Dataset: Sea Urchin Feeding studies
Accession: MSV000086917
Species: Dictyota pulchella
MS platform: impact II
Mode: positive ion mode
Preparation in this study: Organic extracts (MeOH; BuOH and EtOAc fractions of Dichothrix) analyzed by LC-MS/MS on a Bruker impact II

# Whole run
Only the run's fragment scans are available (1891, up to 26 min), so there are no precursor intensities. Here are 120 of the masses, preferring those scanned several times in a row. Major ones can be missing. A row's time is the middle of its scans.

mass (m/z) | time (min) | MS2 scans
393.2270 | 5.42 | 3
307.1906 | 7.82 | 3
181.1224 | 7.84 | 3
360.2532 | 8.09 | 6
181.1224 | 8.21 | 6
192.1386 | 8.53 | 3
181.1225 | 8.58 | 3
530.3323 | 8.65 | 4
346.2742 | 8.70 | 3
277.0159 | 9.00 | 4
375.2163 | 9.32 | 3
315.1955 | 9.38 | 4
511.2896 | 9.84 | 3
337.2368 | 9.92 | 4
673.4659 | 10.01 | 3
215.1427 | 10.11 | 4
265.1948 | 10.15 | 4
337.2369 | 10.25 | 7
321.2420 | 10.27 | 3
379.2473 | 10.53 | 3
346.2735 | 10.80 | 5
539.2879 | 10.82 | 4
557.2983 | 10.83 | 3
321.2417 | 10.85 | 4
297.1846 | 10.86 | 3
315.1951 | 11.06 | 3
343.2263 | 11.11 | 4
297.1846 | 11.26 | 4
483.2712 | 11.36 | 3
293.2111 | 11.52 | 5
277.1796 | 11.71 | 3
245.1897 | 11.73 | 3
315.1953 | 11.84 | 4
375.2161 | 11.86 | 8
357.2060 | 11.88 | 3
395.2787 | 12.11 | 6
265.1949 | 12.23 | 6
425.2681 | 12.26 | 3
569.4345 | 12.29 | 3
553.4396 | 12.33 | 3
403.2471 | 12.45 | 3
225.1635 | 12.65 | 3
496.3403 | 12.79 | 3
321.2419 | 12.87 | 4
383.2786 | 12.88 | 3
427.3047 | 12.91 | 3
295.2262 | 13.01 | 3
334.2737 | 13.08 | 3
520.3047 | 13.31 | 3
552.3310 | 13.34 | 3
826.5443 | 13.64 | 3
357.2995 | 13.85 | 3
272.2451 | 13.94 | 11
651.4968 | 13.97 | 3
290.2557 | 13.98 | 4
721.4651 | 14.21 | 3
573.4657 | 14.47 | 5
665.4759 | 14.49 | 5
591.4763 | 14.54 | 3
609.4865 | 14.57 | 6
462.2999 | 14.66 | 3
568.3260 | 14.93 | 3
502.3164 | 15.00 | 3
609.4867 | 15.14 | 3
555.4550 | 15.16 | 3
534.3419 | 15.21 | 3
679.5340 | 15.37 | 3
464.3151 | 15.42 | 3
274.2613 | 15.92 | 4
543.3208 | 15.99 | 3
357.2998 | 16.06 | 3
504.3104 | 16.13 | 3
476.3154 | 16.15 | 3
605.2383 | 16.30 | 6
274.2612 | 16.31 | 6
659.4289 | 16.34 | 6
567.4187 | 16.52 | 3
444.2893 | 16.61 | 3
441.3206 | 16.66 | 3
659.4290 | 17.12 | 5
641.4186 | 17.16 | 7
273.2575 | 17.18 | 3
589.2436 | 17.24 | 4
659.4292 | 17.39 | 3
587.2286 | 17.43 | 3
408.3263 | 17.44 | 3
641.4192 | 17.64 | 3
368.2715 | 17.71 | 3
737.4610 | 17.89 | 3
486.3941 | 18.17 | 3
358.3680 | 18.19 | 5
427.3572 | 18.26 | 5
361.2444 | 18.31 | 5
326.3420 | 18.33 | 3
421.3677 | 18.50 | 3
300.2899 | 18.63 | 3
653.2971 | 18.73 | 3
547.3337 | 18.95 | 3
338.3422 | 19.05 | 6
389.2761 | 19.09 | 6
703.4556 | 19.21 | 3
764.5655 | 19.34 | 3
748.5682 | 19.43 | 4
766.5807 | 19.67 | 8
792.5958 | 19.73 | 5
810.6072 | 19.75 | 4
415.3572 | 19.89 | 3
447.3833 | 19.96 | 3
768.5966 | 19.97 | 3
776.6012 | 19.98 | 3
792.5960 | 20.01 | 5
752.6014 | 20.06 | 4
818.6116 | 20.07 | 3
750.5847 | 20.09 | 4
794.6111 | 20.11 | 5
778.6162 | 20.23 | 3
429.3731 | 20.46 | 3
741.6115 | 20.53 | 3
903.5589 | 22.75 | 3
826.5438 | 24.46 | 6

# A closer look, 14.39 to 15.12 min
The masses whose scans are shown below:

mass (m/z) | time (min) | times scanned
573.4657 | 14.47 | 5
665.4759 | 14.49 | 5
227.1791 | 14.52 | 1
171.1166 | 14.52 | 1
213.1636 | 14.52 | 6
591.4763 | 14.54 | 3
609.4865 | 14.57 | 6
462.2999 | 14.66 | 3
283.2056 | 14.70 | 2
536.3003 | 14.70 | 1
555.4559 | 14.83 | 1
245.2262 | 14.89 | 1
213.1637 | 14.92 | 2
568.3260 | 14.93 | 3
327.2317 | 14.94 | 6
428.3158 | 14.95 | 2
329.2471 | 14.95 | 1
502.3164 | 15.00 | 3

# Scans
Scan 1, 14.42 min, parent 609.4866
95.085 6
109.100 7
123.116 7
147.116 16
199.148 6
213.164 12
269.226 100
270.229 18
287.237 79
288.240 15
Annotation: Composition C40H65O4+; not identified further. (p = 0.99).
Peak assignments: 287.237 C20H31O+; 269.226 C20H29+; 213.164 C16H21+; 199.148 C15H19+; 123.116 C9H15+; 109.100 C8H13+; 95.085 C7H11+

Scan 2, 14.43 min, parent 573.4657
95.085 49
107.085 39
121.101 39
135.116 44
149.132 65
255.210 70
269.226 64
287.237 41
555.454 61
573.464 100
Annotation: Tentative composition C40H61O2+. (p = 0.70).
Peak assignments: 573.464 precursor; 555.454 C40H59O+ loss of H2O; 287.237 C20H31O+; 269.226 C20H29+; 255.210 C19H27+; 149.132 C11H17+; 107.085 C8H11+; 95.085 C7H11+

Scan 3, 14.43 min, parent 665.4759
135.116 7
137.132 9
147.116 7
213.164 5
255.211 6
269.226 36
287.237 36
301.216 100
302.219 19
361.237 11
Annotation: Likely formula C42H64O6 ([M+H]+, ion C42H65O6+). (p = 0.84).
Peak assignments: 361.237 C22H33O4+; 301.216 C20H29O2+; 287.237 C20H31O+; 269.226 C20H29+; 255.211 C19H27+; 213.164 C16H21+; 137.132 C10H17+

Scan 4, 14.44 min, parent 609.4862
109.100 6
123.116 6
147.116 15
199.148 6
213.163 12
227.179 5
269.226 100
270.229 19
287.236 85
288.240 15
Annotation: Composition C40H65O4+; not identified further. (p = 0.99).
Peak assignments: 287.236 C20H31O+; 269.226 C20H29+; 227.179 C17H23+; 213.163 C16H21+; 199.148 C15H19+; 123.116 C9H15+; 109.100 C8H13+

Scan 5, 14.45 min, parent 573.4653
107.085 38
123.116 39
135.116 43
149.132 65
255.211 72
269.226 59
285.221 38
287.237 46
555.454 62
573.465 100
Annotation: Tentative composition C40H61O2+. (p = 0.70).
Peak assignments: 573.465 precursor; 555.454 C40H59O+ loss of H2O; 287.237 C20H31O+; 285.221 C20H29O+; 269.226 C20H29+; 255.211 C19H27+; 149.132 C11H17+; 123.116 C9H15+; 107.085 C8H11+

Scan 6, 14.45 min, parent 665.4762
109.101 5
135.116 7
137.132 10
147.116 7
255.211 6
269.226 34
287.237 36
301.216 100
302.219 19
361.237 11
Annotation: Likely formula C42H64O6 ([M+H]+, ion C42H65O6+). (p = 0.84).
Peak assignments: 361.237 C22H33O4+; 301.216 C20H29O2+; 287.237 C20H31O+; 269.226 C20H29+; 255.211 C19H27+; 137.132 C10H17+; 109.101 C8H13+

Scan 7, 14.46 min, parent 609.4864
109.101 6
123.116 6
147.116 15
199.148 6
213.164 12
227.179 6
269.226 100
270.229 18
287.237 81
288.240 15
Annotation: Composition C40H65O4+; not identified further. (p = 0.99).
Peak assignments: 287.237 C20H31O+; 269.226 C20H29+; 227.179 C17H23+; 213.164 C16H21+; 199.148 C15H19+; 123.116 C9H15+; 109.101 C8H13+

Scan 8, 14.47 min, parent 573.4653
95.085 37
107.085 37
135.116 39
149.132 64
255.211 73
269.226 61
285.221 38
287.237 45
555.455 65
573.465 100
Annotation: Tentative composition C40H61O2+. (p = 0.70).
Peak assignments: 573.465 precursor; 555.455 C40H59O+ loss of H2O; 287.237 C20H31O+; 285.221 C20H29O+; 269.226 C20H29+; 255.211 C19H27+; 149.132 C11H17+; 107.085 C8H11+; 95.085 C7H11+

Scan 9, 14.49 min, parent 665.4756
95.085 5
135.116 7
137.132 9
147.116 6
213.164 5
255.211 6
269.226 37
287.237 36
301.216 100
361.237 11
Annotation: Likely formula C42H64O6 ([M+H]+, ion C42H65O6+). (p = 0.84).
Peak assignments: 361.237 C22H33O4+; 301.216 C20H29O2+; 287.237 C20H31O+; 269.226 C20H29+; 255.211 C19H27+; 213.164 C16H21+; 137.132 C10H17+; 95.085 C7H11+

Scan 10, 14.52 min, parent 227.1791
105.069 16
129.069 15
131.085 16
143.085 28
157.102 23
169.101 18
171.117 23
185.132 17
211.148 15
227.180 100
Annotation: Composition C17H23+; not identified further. (p = 0.99).
Peak assignments: 227.180 precursor; 143.085 C11H11+ loss of C6H12; 129.069 C10H9+ loss of C7H14; 105.069 C8H9+

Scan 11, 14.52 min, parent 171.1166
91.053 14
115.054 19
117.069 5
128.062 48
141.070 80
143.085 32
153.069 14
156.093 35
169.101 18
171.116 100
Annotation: Composition C13H15+; not identified further. (p = 0.99).
Peak assignments: 156.093 C12H12+•; 143.085 C11H11+ loss of C2H4; 141.070 C11H9+ loss of C2H6; 128.062 C10H8+•; 117.069 C9H9+ loss of C4H6; 115.054 C9H7+ loss of C4H8; 91.053 C7H7+ loss of C6H8

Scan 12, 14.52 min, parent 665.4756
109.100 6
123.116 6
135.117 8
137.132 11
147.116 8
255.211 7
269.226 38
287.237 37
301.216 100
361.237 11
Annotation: Likely formula C42H64O6 ([M+H]+, ion C42H65O6+). (p = 0.84).
Peak assignments: 361.237 C22H33O4+; 301.216 C20H29O2+; 287.237 C20H31O+; 269.226 C20H29+; 255.211 C19H27+; 137.132 C10H17+; 123.116 C9H15+; 109.100 C8H13+

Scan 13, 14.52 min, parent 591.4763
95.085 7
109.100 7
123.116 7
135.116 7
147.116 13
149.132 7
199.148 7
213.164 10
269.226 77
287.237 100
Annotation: Tentative composition C40H63O3+. Another ion of the same compound would help confirm this. (p = 0.75).
Peak assignments: 287.237 C20H31O+; 269.226 C20H29+; 213.164 C16H21+; 199.148 C15H19+; 149.132 C11H17+; 123.116 C9H15+; 109.100 C8H13+; 95.085 C7H11+

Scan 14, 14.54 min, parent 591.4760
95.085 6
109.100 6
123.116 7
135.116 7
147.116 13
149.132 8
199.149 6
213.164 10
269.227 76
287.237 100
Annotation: Tentative composition C40H63O3+. Another ion of the same compound would help confirm this. (p = 0.58).
Peak assignments: 287.237 C20H31O+; 269.227 C20H29+; 213.164 C16H21+; 199.149 C15H19+; 149.132 C11H17+; 123.116 C9H15+; 109.100 C8H13+; 95.085 C7H11+

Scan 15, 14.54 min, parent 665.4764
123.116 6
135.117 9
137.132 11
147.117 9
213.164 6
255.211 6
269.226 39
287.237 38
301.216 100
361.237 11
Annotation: Likely formula C42H64O6 ([M+H]+, ion C42H65O6+). (p = 0.84).
Peak assignments: 361.237 C22H33O4+; 301.216 C20H29O2+; 287.237 C20H31O+; 269.226 C20H29+; 255.211 C19H27+; 213.164 C16H21+; 137.132 C10H17+; 123.116 C9H15+

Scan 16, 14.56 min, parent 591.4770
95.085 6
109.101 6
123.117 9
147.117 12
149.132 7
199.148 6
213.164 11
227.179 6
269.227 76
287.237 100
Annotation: Tentative composition C40H63O3+. Another ion of the same compound would help confirm this. (p = 0.69).
Peak assignments: 287.237 C20H31O+; 269.227 C20H29+; 227.179 C17H23+; 213.164 C16H21+; 199.148 C15H19+; 149.132 C11H17+; 123.117 C9H15+; 109.101 C8H13+; 95.085 C7H11+

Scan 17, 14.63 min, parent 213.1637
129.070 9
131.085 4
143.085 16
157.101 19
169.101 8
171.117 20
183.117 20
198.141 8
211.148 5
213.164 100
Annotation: Composition C16H21+; not identified further. (p = 0.99).
Peak assignments: 213.164 precursor; 143.085 C11H11+ loss of C5H10; 129.070 C10H9+ loss of C6H12

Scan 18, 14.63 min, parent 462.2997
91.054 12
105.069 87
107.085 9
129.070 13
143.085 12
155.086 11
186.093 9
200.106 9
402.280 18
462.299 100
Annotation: Composition C30H40NO3+; not identified further. (p = 0.90).
Peak assignments: 462.299 precursor; 402.280 C28H36NO+ loss of C2H4O2; 200.106 C13H14NO+; 155.086 C12H11+; 143.085 C11H11+; 129.070 C10H9+; 107.085 C8H11+; 105.069 C8H9+; 91.054 C7H7+
Chance of each structure for C30H39NO3 [M+H]+: C=C1CCC2CCC3=C(C(CC(C)=CC(OC(C)=O)C1)N(CCc1ccccc1)C3=O)C2(C)C (in silico): 0.06; C=C1CCC2C(C)(COC(C)=O)CCCC2(C)C1C=CC1=CCN(CCc2ccccc2)C1=O (in silico): 0.05; not listed: 0.89

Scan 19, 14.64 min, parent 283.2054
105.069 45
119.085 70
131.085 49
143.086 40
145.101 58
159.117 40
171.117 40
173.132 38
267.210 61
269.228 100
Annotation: Composition C20H27O+; not identified further. (p = 1.00).
Peak assignments: 143.086 C11H11+; 119.085 C9H11+; 105.069 C8H9+

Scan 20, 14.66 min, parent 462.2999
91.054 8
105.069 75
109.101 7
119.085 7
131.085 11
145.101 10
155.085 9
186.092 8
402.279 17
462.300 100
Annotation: Composition C30H40NO3+; not identified further. (p = 0.90).
Peak assignments: 462.300 precursor; 402.279 C28H36NO+ loss of C2H4O2; 186.092 C12H12NO+; 155.085 C12H11+; 119.085 C9H11+; 109.101 C8H13+; 105.069 C8H9+; 91.054 C7H7+
Chance of each structure for C30H39NO3 [M+H]+: C=C1CCC2CCC3=C(C(CC(C)=CC(OC(C)=O)C1)N(CCc1ccccc1)C3=O)C2(C)C (in silico): 0.06; C=C1CCC2C(C)(COC(C)=O)CCCC2(C)C1C=CC1=CCN(CCc2ccccc2)C1=O (in silico): 0.05; not listed: 0.89

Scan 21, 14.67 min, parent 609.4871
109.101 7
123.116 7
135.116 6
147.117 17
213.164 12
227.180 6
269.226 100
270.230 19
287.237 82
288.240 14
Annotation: Composition C40H65O4+; not identified further. (p = 0.99).
Peak assignments: 287.237 C20H31O+; 269.226 C20H29+; 227.180 C17H23+; 213.164 C16H21+; 123.116 C9H15+; 109.101 C8H13+

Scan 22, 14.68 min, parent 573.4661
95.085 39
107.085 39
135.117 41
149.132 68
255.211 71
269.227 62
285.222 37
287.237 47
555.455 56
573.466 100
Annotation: Tentative composition C40H61O2+. (p = 0.70).
Peak assignments: 573.466 precursor; 555.455 C40H59O+ loss of H2O; 287.237 C20H31O+; 285.222 C20H29O+; 269.227 C20H29+; 149.132 C11H17+; 107.085 C8H11+; 95.085 C7H11+

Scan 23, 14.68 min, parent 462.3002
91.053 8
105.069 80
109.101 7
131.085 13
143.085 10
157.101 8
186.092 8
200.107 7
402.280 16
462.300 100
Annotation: Composition C30H40NO3+; not identified further. (p = 0.90).
Peak assignments: 462.300 precursor; 402.280 C28H36NO+ loss of C2H4O2; 143.085 C11H11+; 109.101 C8H13+; 105.069 C8H9+; 91.053 C7H7+
Chance of each structure for C30H39NO3 [M+H]+: C=C1CCC2CCC3=C(C(CC(C)=CC(OC(C)=O)C1)N(CCc1ccccc1)C3=O)C2(C)C (in silico): 0.06; C=C1CCC2C(C)(COC(C)=O)CCCC2(C)C1C=CC1=CCN(CCc2ccccc2)C1=O (in silico): 0.05; not listed: 0.89

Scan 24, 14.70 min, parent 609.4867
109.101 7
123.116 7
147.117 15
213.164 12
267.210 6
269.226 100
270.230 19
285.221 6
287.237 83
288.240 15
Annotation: Composition C40H65O4+; not identified further. (p = 0.99).
Peak assignments: 287.237 C20H31O+; 285.221 C20H29O+; 269.226 C20H29+; 267.210 C20H27+; 213.164 C16H21+; 123.116 C9H15+; 109.101 C8H13+

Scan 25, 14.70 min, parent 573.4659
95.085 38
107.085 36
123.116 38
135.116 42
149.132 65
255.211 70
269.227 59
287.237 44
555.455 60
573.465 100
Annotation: Tentative composition C40H61O2+. (p = 0.70).
Peak assignments: 573.465 precursor; 555.455 C40H59O+ loss of H2O; 287.237 C20H31O+; 269.227 C20H29+; 255.211 C19H27+; 149.132 C11H17+; 123.116 C9H15+; 107.085 C8H11+; 95.085 C7H11+

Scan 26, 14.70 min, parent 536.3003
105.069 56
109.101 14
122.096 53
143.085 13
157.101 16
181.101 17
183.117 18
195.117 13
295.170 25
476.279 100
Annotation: Tentative composition C32H42NO6+. (p = 0.76).
Peak assignments: 476.279 C30H38NO4+ loss of C2H4O2; 295.170 C20H23O2+; 195.117 C15H15+; 181.101 C14H13+; 143.085 C11H11+; 122.096 C8H12N+; 109.101 C8H13+; 105.069 C8H9+
Chance of each structure for C32H41NO6 [M+H]+: C=C1C(C)C2C(Cc3ccccc3)NC(=O)C23C(OC(C)=O)C=CC(C)(O)CC(C)CC=CC3C1OC(C)=O: 0.10; not listed: 0.90

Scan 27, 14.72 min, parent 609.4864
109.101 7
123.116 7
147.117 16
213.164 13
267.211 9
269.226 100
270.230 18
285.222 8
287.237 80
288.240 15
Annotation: Composition C40H65O4+; not identified further. (p = 0.99).
Peak assignments: 287.237 C20H31O+; 285.222 C20H29O+; 269.226 C20H29+; 267.211 C20H27+; 213.164 C16H21+; 123.116 C9H15+; 109.101 C8H13+

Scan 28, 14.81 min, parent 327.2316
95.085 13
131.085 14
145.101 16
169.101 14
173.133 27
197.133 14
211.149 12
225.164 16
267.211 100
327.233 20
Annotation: Composition C22H31O2+; not identified further. (p = 1.00).
Peak assignments: 327.233 precursor; 225.164 C17H21+; 95.085 C7H11+

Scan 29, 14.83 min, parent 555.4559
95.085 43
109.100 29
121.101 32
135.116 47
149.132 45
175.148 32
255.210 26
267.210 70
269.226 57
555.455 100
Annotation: Tentative composition C40H59O+. (p = 0.75).
Peak assignments: 555.455 precursor; 269.226 C20H29+; 267.210 C20H27+; 255.210 C19H27+; 175.148 C13H19+; 149.132 C11H17+; 109.100 C8H13+; 95.085 C7H11+

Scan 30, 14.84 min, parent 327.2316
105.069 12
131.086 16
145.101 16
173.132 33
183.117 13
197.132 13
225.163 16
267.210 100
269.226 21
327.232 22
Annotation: Composition C22H31O2+; not identified further. (p = 1.00).
Peak assignments: 327.232 precursor; 269.226 C20H29+ loss of C2H2O2; 267.210 C20H27+ loss of C2H4O2; 225.163 C17H21+; 105.069 C8H9+

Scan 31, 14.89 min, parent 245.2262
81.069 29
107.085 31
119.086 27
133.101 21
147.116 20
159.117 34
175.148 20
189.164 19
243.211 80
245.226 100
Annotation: Tentative composition C18H29+. (p = 0.85).
Peak assignments: 245.226 precursor; 189.164 C14H21+ loss of C4H8; 175.148 C13H19+ loss of C5H10; 119.086 C9H11+; 107.085 C8H11+; 81.069 C6H9+

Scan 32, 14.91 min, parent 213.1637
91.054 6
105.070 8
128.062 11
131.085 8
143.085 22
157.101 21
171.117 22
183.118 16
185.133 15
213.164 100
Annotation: Composition C16H21+; not identified further. (p = 0.99).
Peak assignments: 213.164 precursor; 143.085 C11H11+ loss of C5H10; 128.062 C10H8+•; 105.070 C8H9+; 91.054 C7H7+

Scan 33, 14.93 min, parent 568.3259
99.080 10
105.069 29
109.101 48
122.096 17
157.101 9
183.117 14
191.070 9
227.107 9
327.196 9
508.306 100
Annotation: Tentative composition C33H46NO7+. (p = 0.70).
Peak assignments: 508.306 C31H42NO5+ loss of C2H4O2; 191.070 C11H11O3+; 122.096 C8H12N+; 109.101 C8H13+; 105.069 C8H9+; 99.080 C6H11O+

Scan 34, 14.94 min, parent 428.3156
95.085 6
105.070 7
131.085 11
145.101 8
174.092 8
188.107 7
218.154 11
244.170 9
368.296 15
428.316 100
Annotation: Tentative composition C27H42NO3+. (p = 0.65).
Peak assignments: 428.316 precursor; 244.170 C16H22NO+; 218.154 C14H20NO+; 105.070 C8H9+; 95.085 C7H11+

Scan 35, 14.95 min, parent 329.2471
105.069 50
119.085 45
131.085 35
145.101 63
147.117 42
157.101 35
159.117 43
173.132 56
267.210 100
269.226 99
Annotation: Composition C22H33O2+; not identified further. (p = 1.00).
Peak assignments: 269.226 C20H29+ loss of C2H4O2; 267.210 C20H27+ loss of C2H6O2; 119.085 C9H11+; 105.069 C8H9+

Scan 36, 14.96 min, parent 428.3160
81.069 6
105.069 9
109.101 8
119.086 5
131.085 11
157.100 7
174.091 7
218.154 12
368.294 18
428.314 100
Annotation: Composition C27H42NO3+; not identified further. (p = 0.97).
Peak assignments: 428.314 precursor; 368.294 C25H38NO+ loss of C2H4O2; 218.154 C14H20NO+; 174.091 C11H12NO+; 119.086 C9H11+; 109.101 C8H13+; 105.069 C8H9+; 81.069 C6H9+
Chance of each structure for C27H41NO3 [M+H]+: CC(=O)OC1CC2C3(C)CCCC(C)(C)C3CCC2(C)C2CCC3=C(CNC3=O)C12C (in silico): 0.12; CC(=O)OCC1(C)CCCC2(C)C1CCC1(C)C3=C(C=CC12)CN(CCC(C)C)C3=O (in silico): 0.04; not listed: 0.84

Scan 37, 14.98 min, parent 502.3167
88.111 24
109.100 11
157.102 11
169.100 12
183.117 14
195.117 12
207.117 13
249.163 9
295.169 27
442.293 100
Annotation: Composition C29H44NO6+; not identified further. (p = 0.97). Class: Prenol lipids.
Peak assignments: 442.293 C27H40NO4+ loss of C2H4O2; 295.169 C20H23O2+; 249.163 C19H21+; 207.117 C16H15+; 195.117 C15H15+; 109.100 C8H13+; 88.111 C5H14N+

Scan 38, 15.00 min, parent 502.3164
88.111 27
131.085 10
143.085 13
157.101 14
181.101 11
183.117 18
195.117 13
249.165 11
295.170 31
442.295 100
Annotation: Composition C29H44NO6+; not identified further. (p = 0.97). Class: Prenol lipids.
Peak assignments: 442.295 C27H40NO4+ loss of C2H4O2; 295.170 C20H23O2+; 195.117 C15H15+; 181.101 C14H13+; 143.085 C11H11+; 88.111 C5H14N+

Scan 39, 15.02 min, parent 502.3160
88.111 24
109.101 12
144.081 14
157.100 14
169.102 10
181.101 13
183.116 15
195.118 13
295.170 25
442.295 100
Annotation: Composition C29H44NO6+; not identified further. (p = 0.97).
Peak assignments: 442.295 C27H40NO4+ loss of C2H4O2; 295.170 C20H23O2+; 181.101 C14H13+; 144.081 C10H10N+; 109.101 C8H13+; 88.111 C5H14N+

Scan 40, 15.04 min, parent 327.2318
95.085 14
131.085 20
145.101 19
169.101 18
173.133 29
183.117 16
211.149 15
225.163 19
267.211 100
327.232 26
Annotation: Composition C22H31O2+; not identified further. (p = 1.00).
Peak assignments: 327.232 precursor; 267.211 C20H27+ loss of C2H4O2; 225.163 C17H21+; 95.085 C7H11+

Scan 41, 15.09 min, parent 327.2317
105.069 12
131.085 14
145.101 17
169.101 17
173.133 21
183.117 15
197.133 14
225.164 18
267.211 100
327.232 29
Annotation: Composition C22H31O2+; not identified further. (p = 1.00).
Peak assignments: 327.232 precursor; 267.211 C20H27+ loss of C2H4O2; 225.164 C17H21+; 105.069 C8H9+

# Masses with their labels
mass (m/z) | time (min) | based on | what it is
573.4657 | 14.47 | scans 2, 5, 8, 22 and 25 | tentatively C40H61O2+
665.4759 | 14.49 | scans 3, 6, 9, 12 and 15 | probably C42H64O6 [M+H]+
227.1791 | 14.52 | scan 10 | C17H23+
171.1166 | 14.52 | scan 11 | C13H15+
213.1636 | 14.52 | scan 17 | C16H21+
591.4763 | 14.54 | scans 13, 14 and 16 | tentatively C40H63O3+
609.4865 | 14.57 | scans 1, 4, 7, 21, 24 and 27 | C40H65O4+
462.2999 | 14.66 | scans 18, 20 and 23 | C30H40NO3+
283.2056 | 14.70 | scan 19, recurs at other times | C20H27O+ (perhaps background, or a peak's tail)
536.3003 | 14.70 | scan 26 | tentatively C32H42NO6+
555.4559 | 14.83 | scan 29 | tentatively C40H59O+
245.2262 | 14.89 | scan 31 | tentatively C18H29+
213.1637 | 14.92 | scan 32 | C16H21+
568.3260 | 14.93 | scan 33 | tentatively C33H46NO7+
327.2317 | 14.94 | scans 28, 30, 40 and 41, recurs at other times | C22H31O2+ (perhaps background, or a peak's tail)
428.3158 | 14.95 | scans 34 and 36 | tentatively C27H42NO3+
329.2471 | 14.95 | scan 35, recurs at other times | C22H33O2+ (perhaps background, or a peak's tail)
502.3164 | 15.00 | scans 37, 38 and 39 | C29H44NO6+